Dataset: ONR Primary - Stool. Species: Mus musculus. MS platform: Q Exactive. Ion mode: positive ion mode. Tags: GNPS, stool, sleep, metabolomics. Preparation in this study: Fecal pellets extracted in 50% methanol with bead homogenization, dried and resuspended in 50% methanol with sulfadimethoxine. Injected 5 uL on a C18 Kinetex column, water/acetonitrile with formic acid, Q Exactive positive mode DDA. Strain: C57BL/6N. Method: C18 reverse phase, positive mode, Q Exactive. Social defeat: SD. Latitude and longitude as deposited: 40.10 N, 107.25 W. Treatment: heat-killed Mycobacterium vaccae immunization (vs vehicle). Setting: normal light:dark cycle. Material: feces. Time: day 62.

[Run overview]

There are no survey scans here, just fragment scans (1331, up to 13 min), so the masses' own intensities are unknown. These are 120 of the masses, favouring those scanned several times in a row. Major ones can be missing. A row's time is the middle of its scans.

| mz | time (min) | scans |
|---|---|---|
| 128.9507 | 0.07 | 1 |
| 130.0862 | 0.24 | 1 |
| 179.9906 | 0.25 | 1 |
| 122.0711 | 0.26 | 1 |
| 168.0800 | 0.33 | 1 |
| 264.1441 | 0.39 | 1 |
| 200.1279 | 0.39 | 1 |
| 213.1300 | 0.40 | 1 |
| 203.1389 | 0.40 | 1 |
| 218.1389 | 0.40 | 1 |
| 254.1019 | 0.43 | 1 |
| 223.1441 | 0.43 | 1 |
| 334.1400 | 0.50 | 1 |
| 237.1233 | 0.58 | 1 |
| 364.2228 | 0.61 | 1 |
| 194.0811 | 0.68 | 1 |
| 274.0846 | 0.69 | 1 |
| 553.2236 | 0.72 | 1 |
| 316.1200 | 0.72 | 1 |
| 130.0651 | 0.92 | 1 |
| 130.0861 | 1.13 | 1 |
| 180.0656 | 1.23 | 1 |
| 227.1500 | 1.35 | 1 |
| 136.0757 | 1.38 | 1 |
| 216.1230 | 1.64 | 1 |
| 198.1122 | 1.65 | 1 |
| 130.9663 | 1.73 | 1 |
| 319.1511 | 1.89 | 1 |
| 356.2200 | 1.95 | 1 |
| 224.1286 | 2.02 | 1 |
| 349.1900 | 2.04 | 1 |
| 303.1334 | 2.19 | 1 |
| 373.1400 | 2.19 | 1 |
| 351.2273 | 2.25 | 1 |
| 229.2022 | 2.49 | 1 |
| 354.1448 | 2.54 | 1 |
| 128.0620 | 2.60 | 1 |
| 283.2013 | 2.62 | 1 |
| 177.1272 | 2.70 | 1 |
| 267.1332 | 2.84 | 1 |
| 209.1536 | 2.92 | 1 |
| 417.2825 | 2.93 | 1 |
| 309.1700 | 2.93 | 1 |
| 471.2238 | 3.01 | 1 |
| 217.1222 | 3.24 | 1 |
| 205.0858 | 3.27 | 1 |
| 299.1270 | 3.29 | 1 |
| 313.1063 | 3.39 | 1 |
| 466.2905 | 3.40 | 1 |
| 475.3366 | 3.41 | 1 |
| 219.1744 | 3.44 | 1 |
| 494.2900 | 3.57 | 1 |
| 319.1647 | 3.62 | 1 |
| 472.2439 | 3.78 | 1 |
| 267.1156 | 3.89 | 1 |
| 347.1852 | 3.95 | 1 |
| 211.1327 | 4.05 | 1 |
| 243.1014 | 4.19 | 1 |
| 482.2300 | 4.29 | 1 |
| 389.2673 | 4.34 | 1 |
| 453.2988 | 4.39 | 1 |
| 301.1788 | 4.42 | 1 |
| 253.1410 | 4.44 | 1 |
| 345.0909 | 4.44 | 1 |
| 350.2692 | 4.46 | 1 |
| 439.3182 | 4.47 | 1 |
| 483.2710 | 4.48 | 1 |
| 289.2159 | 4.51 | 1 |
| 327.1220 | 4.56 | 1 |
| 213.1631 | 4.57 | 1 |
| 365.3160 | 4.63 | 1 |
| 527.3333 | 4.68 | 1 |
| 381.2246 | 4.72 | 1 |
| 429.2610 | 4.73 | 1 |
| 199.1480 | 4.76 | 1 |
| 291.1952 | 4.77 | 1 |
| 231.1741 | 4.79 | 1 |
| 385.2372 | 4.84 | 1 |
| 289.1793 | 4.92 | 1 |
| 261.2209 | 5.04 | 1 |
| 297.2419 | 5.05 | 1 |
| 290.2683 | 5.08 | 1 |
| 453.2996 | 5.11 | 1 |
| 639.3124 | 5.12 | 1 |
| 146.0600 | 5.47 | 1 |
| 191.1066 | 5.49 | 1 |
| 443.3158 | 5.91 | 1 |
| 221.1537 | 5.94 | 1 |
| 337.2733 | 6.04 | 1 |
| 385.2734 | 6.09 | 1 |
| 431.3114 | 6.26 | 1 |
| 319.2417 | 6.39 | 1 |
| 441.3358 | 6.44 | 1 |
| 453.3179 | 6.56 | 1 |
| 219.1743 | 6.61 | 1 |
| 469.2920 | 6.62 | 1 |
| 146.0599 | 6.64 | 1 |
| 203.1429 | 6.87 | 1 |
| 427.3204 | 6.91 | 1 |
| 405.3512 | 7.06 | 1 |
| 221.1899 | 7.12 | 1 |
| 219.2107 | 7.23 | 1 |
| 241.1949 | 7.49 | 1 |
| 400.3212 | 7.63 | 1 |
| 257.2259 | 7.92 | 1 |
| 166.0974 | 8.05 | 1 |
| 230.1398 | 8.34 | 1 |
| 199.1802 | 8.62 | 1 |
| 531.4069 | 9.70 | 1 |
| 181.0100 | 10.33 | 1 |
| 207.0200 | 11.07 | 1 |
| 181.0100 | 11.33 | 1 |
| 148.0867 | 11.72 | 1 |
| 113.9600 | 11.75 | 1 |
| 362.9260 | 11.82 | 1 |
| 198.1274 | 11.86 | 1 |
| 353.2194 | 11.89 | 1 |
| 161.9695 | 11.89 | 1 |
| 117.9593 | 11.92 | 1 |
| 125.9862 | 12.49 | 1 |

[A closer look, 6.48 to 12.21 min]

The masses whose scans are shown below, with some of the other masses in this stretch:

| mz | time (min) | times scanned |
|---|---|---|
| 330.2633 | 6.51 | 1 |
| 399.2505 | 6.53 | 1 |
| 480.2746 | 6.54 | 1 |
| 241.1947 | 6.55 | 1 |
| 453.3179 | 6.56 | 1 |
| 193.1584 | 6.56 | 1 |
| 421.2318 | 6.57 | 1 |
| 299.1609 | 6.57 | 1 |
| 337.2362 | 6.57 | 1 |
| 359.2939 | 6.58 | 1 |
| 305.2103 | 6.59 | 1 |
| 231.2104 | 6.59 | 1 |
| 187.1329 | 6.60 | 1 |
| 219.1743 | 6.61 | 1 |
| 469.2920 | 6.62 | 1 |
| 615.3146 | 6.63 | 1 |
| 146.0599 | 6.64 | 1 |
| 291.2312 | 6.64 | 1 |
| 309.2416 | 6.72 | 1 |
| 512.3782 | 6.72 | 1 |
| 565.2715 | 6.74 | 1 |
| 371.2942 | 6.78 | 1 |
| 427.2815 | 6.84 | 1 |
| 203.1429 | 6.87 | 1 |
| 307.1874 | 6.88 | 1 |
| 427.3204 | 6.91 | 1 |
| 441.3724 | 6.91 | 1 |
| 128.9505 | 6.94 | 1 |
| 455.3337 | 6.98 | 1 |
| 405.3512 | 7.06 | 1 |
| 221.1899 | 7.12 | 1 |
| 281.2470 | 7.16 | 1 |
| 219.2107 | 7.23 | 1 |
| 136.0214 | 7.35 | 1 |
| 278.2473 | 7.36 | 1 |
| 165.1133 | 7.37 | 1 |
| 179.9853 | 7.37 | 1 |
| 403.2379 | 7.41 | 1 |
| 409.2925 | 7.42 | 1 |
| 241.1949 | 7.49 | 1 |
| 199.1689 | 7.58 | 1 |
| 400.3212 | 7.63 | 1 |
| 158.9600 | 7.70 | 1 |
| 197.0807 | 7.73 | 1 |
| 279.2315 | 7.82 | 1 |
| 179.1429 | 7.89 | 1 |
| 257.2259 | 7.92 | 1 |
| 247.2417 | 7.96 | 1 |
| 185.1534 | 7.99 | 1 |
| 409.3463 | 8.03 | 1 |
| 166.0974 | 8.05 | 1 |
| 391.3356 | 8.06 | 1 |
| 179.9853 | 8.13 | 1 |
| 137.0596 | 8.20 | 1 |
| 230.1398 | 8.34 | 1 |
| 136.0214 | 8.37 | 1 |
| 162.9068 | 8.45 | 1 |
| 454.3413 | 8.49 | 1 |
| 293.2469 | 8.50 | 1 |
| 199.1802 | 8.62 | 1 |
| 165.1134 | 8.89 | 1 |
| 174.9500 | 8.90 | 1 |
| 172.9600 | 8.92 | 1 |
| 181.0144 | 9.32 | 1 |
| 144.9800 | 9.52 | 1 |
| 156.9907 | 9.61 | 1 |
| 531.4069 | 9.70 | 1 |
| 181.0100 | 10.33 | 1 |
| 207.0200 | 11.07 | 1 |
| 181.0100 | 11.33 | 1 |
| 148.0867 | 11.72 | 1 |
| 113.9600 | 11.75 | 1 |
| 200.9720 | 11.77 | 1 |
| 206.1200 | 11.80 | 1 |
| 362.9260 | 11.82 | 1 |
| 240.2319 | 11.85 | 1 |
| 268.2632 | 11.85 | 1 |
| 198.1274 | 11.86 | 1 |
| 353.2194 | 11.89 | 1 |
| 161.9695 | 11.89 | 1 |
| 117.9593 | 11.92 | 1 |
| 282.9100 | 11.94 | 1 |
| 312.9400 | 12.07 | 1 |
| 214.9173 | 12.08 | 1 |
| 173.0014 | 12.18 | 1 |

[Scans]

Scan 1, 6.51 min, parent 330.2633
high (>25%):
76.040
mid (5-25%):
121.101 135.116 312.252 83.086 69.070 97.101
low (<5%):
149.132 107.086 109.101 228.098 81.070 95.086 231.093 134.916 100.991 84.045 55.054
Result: [M+H]+ of C18H35NO4. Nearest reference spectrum 3-hydroxyhexadecanoyl glycine, O=C(CC(O)CCCCCCCCCCCCC)NCC(=O)O; the fit is partial, so an isomer is as likely. Branching and double-bond position are not determined by this spectrum.
Peaks: 55.054: C4H7+; 69.070: C5H9+; 76.040: C2H6NO2+; 81.070: C6H9+; 83.086: C6H11+; 95.086: C7H11+; 97.101: C7H13+; 107.086: C8H11+; 109.101: C8H13+; 121.101: C9H13+; 135.116: C10H15+; 149.132: C11H17+

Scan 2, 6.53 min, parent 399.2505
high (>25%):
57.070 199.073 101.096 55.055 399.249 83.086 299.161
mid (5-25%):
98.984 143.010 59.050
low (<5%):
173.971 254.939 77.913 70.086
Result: The ion is C18H40O7P+.
Peaks: 55.055: C4H7+; 57.070: C4H9+; 59.050: C3H7O+; 83.086: C6H11+; 98.984: H4O4P+; 101.096: C6H13O+; 143.010: C2H8O5P+; 199.073: C6H16O5P+; 299.161: C12H28O6P+; 399.249: precursor

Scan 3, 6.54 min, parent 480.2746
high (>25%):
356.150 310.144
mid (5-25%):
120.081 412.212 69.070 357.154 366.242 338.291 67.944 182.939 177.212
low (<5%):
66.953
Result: Tentative formulas, best first: C29H38NO5+, score 0.62. Under C29H38NO5+: assigned ions: 412.212 C24H30NO5+, 366.242 C24H32NO2+, 356.150 C20H22NO5+, 310.144 C19H20NO3+, 120.081 C8H10N+, 69.070 C5H9+. Mass differences fit C5H8 to 412.212.

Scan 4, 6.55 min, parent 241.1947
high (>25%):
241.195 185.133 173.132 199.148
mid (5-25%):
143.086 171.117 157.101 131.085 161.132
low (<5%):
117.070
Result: The ion is C18H25+.
Peaks: 117.070: C9H9+; 131.085: C10H11+; 143.086: C11H11+; 157.101: C12H13+; 161.132: C12H17+; 171.117: C13H15+; 173.132: C13H17+; 185.133: C14H17+; 199.148: C15H19+; 241.195: precursor

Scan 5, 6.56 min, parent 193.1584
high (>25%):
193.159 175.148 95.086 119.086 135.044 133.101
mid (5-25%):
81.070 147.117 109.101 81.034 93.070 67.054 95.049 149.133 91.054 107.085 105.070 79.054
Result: The ion is C13H21O+.
Peaks: 67.054: C5H7+; 79.054: C6H7+; 81.034: C5H5O+; 81.070: C6H9+; 91.054: C7H7+; 93.070: C7H9+; 95.049: C6H7O+; 95.086: C7H11+; 105.070: C8H9+; 107.085: C8H11+; 109.101: C8H13+; 119.086: C9H11+; 133.101: C10H13+; 147.117: C11H15+; 149.133: C11H17+; 175.148: C13H19+; 193.159: precursor

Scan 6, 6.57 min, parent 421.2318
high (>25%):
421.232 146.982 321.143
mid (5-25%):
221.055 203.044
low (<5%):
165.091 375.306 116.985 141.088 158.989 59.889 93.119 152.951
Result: Likely formula C18H39O7P ([M+Na]+, ion C18H39NaO7P+).
Peaks: 146.982: C2H5NaO4P+; 165.091: C10H13O2+; 203.044: C6H13NaO4P+; 221.055: C6H15NaO5P+; 321.143: C12H27NaO6P+; 421.232: precursor
Ranked candidates for C18H39O7P [M+Na]+: Tri(butoxyethyl)phosphate, CCCCOCCOP(=O)(OCCOCCCC)OCCOCCCC: 17%; none of these: 83%

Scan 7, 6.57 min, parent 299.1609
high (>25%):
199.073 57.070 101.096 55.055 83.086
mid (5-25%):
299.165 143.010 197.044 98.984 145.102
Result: C12H27O6P, seen as [M+H]+. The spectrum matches Bis(2-butoxyethyl) hydrogen phosphate, CCCCOCCOP(=O)(O)OCCOCCCC (MSI level 2).
Peaks: 55.055: C4H7+; 57.070: C4H9+; 83.086: C6H11+; 98.984: H4O4P+; 101.096: C6H13O+; 143.010: C2H8O5P+; 199.073: C6H16O5P+; 299.165: precursor

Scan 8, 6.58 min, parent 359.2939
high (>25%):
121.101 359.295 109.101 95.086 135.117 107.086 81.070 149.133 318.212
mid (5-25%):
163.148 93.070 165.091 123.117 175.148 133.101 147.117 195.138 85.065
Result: The ion is C24H39O2+.
Peaks: 81.070: C6H9+; 85.065: C5H9O+; 93.070: C7H9+; 95.086: C7H11+; 107.086: C8H11+; 109.101: C8H13+; 121.101: C9H13+; 123.117: C9H15+; 133.101: C10H13+; 135.117: C10H15+; 147.117: C11H15+; 149.133: C11H17+; 163.148: C12H19+; 165.091: C10H13O2+; 175.148: C13H19+; 195.138: C12H19O2+; 359.295: precursor

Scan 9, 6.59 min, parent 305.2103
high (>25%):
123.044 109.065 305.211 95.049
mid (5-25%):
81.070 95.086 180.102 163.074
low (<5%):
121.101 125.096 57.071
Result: Tentative composition C19H29O3+.
Peaks: 81.070: C6H9+; 95.049: C6H7O+; 95.086: C7H11+; 109.065: C7H9O+; 121.101: C9H13+; 123.044: C7H7O2+; 163.074: C10H11O2+; 305.211: precursor

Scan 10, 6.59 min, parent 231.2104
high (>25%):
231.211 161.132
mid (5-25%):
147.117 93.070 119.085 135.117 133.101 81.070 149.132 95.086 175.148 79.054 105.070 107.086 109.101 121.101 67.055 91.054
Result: The ion is C17H27+.
Peaks: 67.055: C5H7+; 79.054: C6H7+; 81.070: C6H9+; 91.054: C7H7+; 93.070: C7H9+; 95.086: C7H11+; 105.070: C8H9+; 107.086: C8H11+; 109.101: C8H13+; 119.085: C9H11+; 121.101: C9H13+; 133.101: C10H13+; 135.117: C10H15+; 147.117: C11H15+; 149.132: C11H17+; 161.132: C12H17+; 175.148: C13H19+; 231.211: precursor

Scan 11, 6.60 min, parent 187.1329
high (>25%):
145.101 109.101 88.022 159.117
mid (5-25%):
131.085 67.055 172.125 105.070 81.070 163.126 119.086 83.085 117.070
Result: Tentative composition C10H19O3+.

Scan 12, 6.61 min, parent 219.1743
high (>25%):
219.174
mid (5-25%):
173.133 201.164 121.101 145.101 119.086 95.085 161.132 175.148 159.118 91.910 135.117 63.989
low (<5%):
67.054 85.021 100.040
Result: The ion is C15H23O+.
Peaks: 67.054: C5H7+; 95.085: C7H11+; 119.086: C9H11+; 121.101: C9H13+; 135.117: C10H15+; 145.101: C11H13+; 159.118: C12H15+; 161.132: C12H17+; 173.133: C13H17+; 175.148: C13H19+; 201.164: C15H21+; 219.174: precursor

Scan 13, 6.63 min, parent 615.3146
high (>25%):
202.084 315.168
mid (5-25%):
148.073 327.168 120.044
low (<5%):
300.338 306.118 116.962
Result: Likely formula C33H44N4O6 ([M+Na]+, ion C33H44N4NaO6+). Class: Tetrapyrroles and derivatives.
Peaks: 120.044: C7H6NO+; 148.073: C7H11NNaO+; 202.084: C10H13NNaO2+; 327.168: C17H24N2NaO3+
Ranked candidates for C33H44N4O6 [M+Na]+: C=CC1=C(C)C(Cc2[nH]c(CC3=C(CCC(=O)O)C(C)C(=CC4NC(=O)C(C)C4CC)N3)c(CCC(=O)O)c2C)NC1=O: 14%; none of these: 86%

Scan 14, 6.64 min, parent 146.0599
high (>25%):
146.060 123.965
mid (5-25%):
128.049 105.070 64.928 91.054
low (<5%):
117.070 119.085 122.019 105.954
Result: The ion is C9H8NO+.

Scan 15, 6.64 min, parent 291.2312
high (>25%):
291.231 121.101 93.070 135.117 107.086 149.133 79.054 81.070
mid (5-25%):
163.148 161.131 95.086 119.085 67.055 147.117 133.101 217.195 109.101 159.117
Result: The ion is C19H31O2+. Class: Fatty Acyls.
Peaks: 67.055: C5H7+; 79.054: C6H7+; 81.070: C6H9+; 93.070: C7H9+; 95.086: C7H11+; 107.086: C8H11+; 109.101: C8H13+; 119.085: C9H11+; 121.101: C9H13+; 133.101: C10H13+; 135.117: C10H15+; 147.117: C11H15+; 149.133: C11H17+; 159.117: C12H15+; 163.148: C12H19+; 217.195: C16H25+; 291.231: precursor

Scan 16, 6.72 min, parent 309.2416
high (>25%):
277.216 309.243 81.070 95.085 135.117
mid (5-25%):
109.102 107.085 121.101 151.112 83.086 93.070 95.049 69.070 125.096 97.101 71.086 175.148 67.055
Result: The ion is C19H33O3+. Class: Fatty Acyls.
Peaks: 67.055: C5H7+; 69.070: C5H9+; 71.086: C5H11+; 81.070: C6H9+; 83.086: C6H11+; 93.070: C7H9+; 95.049: C6H7O+; 95.085: C7H11+; 97.101: C7H13+; 107.085: C8H11+; 109.102: C8H13+; 121.101: C9H13+; 125.096: C8H13O+; 135.117: C10H15+; 151.112: C10H15O+; 175.148: C13H19+; 277.216: C18H29O2+; 309.243: precursor

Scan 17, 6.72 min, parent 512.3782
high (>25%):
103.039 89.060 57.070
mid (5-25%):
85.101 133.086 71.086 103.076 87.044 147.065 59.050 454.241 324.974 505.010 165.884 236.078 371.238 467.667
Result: Likely formula C25H50O9 ([M+NH4]+, ion C25H54NO9+).
Peaks: 57.070: C4H9+; 59.050: C3H7O+; 71.086: C5H11+; 85.101: C6H13+; 87.044: C4H7O2+; 89.060: C4H9O2+; 103.039: C4H7O3+; 103.076: C5H11O2+; 133.086: C6H13O3+; 147.065: C6H11O4+; 236.078: C8H14NO7+
Ranked candidates for C25H50O9 [M+NH4]+: CCCCCCCCCCCOCCOCCOCCOCCOCCOCCOCC(=O)O: 46%; CCCCCCCCCCOCCOCCOCCOCCOCCOCCOCC(=O)OC: 3%; none of these: 51%

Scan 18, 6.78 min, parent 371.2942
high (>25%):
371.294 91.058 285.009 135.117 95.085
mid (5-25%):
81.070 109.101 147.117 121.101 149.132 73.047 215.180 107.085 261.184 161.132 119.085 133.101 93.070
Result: The ion is C25H39O2+.
Peaks: 81.070: C6H9+; 93.070: C7H9+; 95.085: C7H11+; 107.085: C8H11+; 109.101: C8H13+; 119.085: C9H11+; 121.101: C9H13+; 133.101: C10H13+; 135.117: C10H15+; 147.117: C11H15+; 149.132: C11H17+; 161.132: C12H17+; 215.180: C16H23+; 261.184: C17H25O2+; 371.294: precursor

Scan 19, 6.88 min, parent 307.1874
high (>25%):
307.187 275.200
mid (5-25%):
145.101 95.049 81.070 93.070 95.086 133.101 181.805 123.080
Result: Small ions: 95.086 C7H11+, 95.049 C6H7O+, 93.070 C7H9+, 81.070 C6H9+.

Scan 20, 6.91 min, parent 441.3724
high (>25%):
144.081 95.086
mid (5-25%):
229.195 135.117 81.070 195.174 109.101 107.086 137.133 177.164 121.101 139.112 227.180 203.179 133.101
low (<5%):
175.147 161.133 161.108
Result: The ion is C30H49O2+. This scan alone may not settle the call.
Peaks: 81.070: C6H9+; 95.086: C7H11+; 107.086: C8H11+; 109.101: C8H13+; 121.101: C9H13+; 133.101: C10H13+; 135.117: C10H15+; 137.133: C10H17+; 139.112: C9H15O+; 161.133: C12H17+; 175.147: C13H19+; 177.164: C13H21+; 195.174: C13H23O+; 203.179: C15H23+; 227.180: C17H23+; 229.195: C17H25+
Ranked candidates for C30H48O2 [M+H]+: allobetulone, CC1(C)CCC23CCC4(C)C(CCC5C6(C)CCC(=O)C(C)(C)C6CCC54C)C2C1OC3: 7%; Betulinaldehyde, C=C(C)C1CCC2(C=O)CCC3(C)C(CCC4C5(C)CCC(O)C(C)(C)C5CCC43C)C12: 4%; CC1(C)CCC23CCC4(C)C(CCC5C6(C)C(=O)CCC(C)(C)C6CCC54C)C2C1OC3: 3%; C=C(C=O)C1CCC2(C)CCC3(C)C(CCC4C5(C)CCC(O)C(C)(C)C5CCC43C)C12: 3%; none of these: 83%

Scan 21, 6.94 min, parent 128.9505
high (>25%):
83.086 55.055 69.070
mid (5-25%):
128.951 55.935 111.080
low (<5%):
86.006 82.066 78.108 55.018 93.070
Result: No annotation.

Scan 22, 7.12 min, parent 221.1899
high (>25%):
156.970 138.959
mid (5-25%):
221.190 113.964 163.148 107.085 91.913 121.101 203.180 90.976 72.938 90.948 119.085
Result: Likely formula C15H24O ([M+H]+, ion C15H25O+). Much of the strong signal is not assigned to this ion.

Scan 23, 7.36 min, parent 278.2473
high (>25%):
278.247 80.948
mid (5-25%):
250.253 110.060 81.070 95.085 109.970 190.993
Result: The ion is C18H32NO+.
Peaks: 81.070: C6H9+; 95.085: C7H11+; 110.060: C6H8NO+; 250.253: C17H32N+; 278.247: precursor
Ranked candidates for C18H31NO [M+H]+: 5-tridecyl-1H-pyrrole-2-carbaldehyde, CCCCCCCCCCCCCc1ccc(C=O)[nH]1: 22%; none of these: 78%

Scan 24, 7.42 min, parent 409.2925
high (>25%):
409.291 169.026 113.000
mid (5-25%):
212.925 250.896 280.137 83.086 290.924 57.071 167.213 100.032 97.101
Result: Tentative formulas, best first: C22H42NaO5+, score 0.08. Small ions: 97.101 C7H13+, 83.086 C6H11+, 57.071 C4H9+.

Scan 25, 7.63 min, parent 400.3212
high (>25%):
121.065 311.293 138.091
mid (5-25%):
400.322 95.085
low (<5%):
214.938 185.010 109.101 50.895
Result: Likely the lipid FA 18:2 amide of tyramine (C26H41NO2, [M+H]+).
Peaks: 95.085: C7H11+; 121.065: C8H9O+; 138.091: C8H12NO+; 311.293: C20H39O2+; 400.322: precursor

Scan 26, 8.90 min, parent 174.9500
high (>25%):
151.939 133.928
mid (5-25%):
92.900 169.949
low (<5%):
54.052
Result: Likely inorganic or metal-containing ion.

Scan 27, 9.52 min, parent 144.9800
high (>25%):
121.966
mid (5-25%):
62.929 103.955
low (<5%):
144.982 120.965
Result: Likely inorganic or metal-containing ion. This scan alone may not settle the call.

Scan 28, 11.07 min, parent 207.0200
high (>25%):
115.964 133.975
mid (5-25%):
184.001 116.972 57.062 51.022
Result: Likely inorganic or metal-containing ion. This scan alone may not settle the call.

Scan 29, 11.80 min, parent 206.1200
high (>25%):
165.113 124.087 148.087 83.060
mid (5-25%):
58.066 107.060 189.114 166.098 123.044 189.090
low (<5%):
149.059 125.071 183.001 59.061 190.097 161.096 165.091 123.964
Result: Small ions: 58.066 C3H8N+.

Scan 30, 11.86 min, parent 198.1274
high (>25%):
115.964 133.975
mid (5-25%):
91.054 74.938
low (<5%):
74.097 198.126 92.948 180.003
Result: The ion is C14H16N+. Much of the strong signal is not assigned to this ion.

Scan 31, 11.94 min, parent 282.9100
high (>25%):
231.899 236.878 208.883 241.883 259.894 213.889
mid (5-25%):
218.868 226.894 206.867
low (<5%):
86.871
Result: Likely inorganic or metal-containing ion.

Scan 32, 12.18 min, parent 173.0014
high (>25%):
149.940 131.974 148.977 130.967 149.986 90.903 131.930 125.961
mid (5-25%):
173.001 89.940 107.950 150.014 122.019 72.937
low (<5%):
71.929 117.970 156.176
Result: Likely inorganic or metal-containing ion.

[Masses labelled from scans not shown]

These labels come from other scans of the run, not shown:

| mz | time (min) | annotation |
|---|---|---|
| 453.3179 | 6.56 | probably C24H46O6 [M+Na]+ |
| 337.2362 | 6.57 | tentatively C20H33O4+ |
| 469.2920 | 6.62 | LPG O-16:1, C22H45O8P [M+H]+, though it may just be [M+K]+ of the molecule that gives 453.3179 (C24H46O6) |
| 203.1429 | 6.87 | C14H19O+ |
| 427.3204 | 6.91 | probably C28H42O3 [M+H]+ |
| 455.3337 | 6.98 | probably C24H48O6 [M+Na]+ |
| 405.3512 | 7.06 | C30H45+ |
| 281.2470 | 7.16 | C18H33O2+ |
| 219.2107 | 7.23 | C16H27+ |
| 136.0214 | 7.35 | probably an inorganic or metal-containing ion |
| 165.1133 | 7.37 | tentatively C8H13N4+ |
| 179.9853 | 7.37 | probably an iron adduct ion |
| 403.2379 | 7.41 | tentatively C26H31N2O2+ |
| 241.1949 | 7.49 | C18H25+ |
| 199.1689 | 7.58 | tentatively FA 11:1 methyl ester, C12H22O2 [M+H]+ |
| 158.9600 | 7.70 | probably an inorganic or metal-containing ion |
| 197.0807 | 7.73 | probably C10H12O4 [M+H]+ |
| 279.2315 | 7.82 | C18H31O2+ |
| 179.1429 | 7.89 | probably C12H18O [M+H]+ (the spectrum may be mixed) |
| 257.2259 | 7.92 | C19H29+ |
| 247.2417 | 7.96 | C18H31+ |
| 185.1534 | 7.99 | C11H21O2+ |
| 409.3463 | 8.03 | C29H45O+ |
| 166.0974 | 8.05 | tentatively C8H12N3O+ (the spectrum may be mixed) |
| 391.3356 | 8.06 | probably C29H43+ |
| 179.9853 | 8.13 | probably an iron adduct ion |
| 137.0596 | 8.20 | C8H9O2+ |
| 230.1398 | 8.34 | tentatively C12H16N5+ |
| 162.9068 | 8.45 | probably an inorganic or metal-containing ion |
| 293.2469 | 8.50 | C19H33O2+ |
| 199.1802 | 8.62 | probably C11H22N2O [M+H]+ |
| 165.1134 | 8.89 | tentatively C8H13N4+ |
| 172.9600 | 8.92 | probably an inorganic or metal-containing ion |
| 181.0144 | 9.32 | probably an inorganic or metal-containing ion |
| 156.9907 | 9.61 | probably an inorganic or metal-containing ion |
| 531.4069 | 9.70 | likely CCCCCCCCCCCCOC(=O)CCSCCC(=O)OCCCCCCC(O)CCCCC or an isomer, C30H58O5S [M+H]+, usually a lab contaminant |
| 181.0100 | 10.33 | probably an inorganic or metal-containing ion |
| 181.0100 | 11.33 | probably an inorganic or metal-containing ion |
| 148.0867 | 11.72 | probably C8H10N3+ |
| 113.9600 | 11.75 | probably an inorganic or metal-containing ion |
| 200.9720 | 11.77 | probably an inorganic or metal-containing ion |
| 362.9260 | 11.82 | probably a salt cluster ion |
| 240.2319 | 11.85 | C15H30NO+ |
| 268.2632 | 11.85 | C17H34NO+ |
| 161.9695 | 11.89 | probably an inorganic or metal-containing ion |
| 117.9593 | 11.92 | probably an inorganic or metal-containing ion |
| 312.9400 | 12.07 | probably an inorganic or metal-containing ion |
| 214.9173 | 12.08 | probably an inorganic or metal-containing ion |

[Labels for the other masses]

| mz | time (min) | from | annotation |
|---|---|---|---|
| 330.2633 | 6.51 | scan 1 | tentatively 3-hydroxyhexadecanoyl glycine or an isomer, C18H35NO4 [M+H]+ |
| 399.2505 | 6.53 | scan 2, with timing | probably [M+H]+ of the molecule that gives 421.2318 (C18H39O7P) |
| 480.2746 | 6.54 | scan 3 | unlabelled |
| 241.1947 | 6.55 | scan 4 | C18H25+ |
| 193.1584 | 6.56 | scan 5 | C13H21O+ |
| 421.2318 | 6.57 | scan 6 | probably C18H39O7P [M+Na]+ |
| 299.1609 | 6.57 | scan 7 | putatively Bis(2-butoxyethyl) hydrogen phosphate, C12H27O6P [M+H]+, usually a lab contaminant |
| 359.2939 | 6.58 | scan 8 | C24H39O2+ |
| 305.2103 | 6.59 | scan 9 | tentatively C19H29O3+ |
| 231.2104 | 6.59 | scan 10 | C17H27+ |
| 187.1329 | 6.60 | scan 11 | tentatively C10H19O3+ |
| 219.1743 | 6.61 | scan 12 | C15H23O+ |
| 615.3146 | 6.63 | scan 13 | probably C33H44N4O6 [M+Na]+ |
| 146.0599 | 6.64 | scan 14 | probably C9H8NO+ |
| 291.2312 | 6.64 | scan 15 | C19H31O2+ |
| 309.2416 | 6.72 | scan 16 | C19H33O3+ |
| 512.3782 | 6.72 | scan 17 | probably C25H50O9 [M+NH4]+ |
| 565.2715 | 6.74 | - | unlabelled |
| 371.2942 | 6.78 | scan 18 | C25H39O2+ |
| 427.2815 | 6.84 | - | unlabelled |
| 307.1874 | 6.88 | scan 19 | unlabelled |
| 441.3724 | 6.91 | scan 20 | probably C30H49O2+ |
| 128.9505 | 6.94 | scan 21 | unlabelled |
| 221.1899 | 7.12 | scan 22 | probably C15H24O [M+H]+ (the spectrum may be mixed) |
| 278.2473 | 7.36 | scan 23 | C18H32NO+ |
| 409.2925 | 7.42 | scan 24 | unlabelled |
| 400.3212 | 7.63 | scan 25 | likely FA 18:2 amide of tyramine, C26H41NO2 [M+H]+ |
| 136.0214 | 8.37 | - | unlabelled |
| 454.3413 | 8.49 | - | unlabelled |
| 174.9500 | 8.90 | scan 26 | probably an inorganic or metal-containing ion |
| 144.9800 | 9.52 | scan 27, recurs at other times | probably an inorganic or metal-containing ion (perhaps background, or a peak's tail) |
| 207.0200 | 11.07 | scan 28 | probably an inorganic or metal-containing ion |
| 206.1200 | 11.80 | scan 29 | unlabelled |
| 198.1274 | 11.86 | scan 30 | probably C14H16N+ (the spectrum may be mixed) |
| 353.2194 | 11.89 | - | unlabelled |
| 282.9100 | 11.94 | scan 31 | probably an inorganic or metal-containing ion |
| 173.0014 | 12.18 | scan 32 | probably an inorganic or metal-containing ion |

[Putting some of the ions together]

- At 6.57 min, 2 masses probably come from one molecule, C18H39O7P: 421.2318 [M+Na]+ and 399.2505 [M+H]+.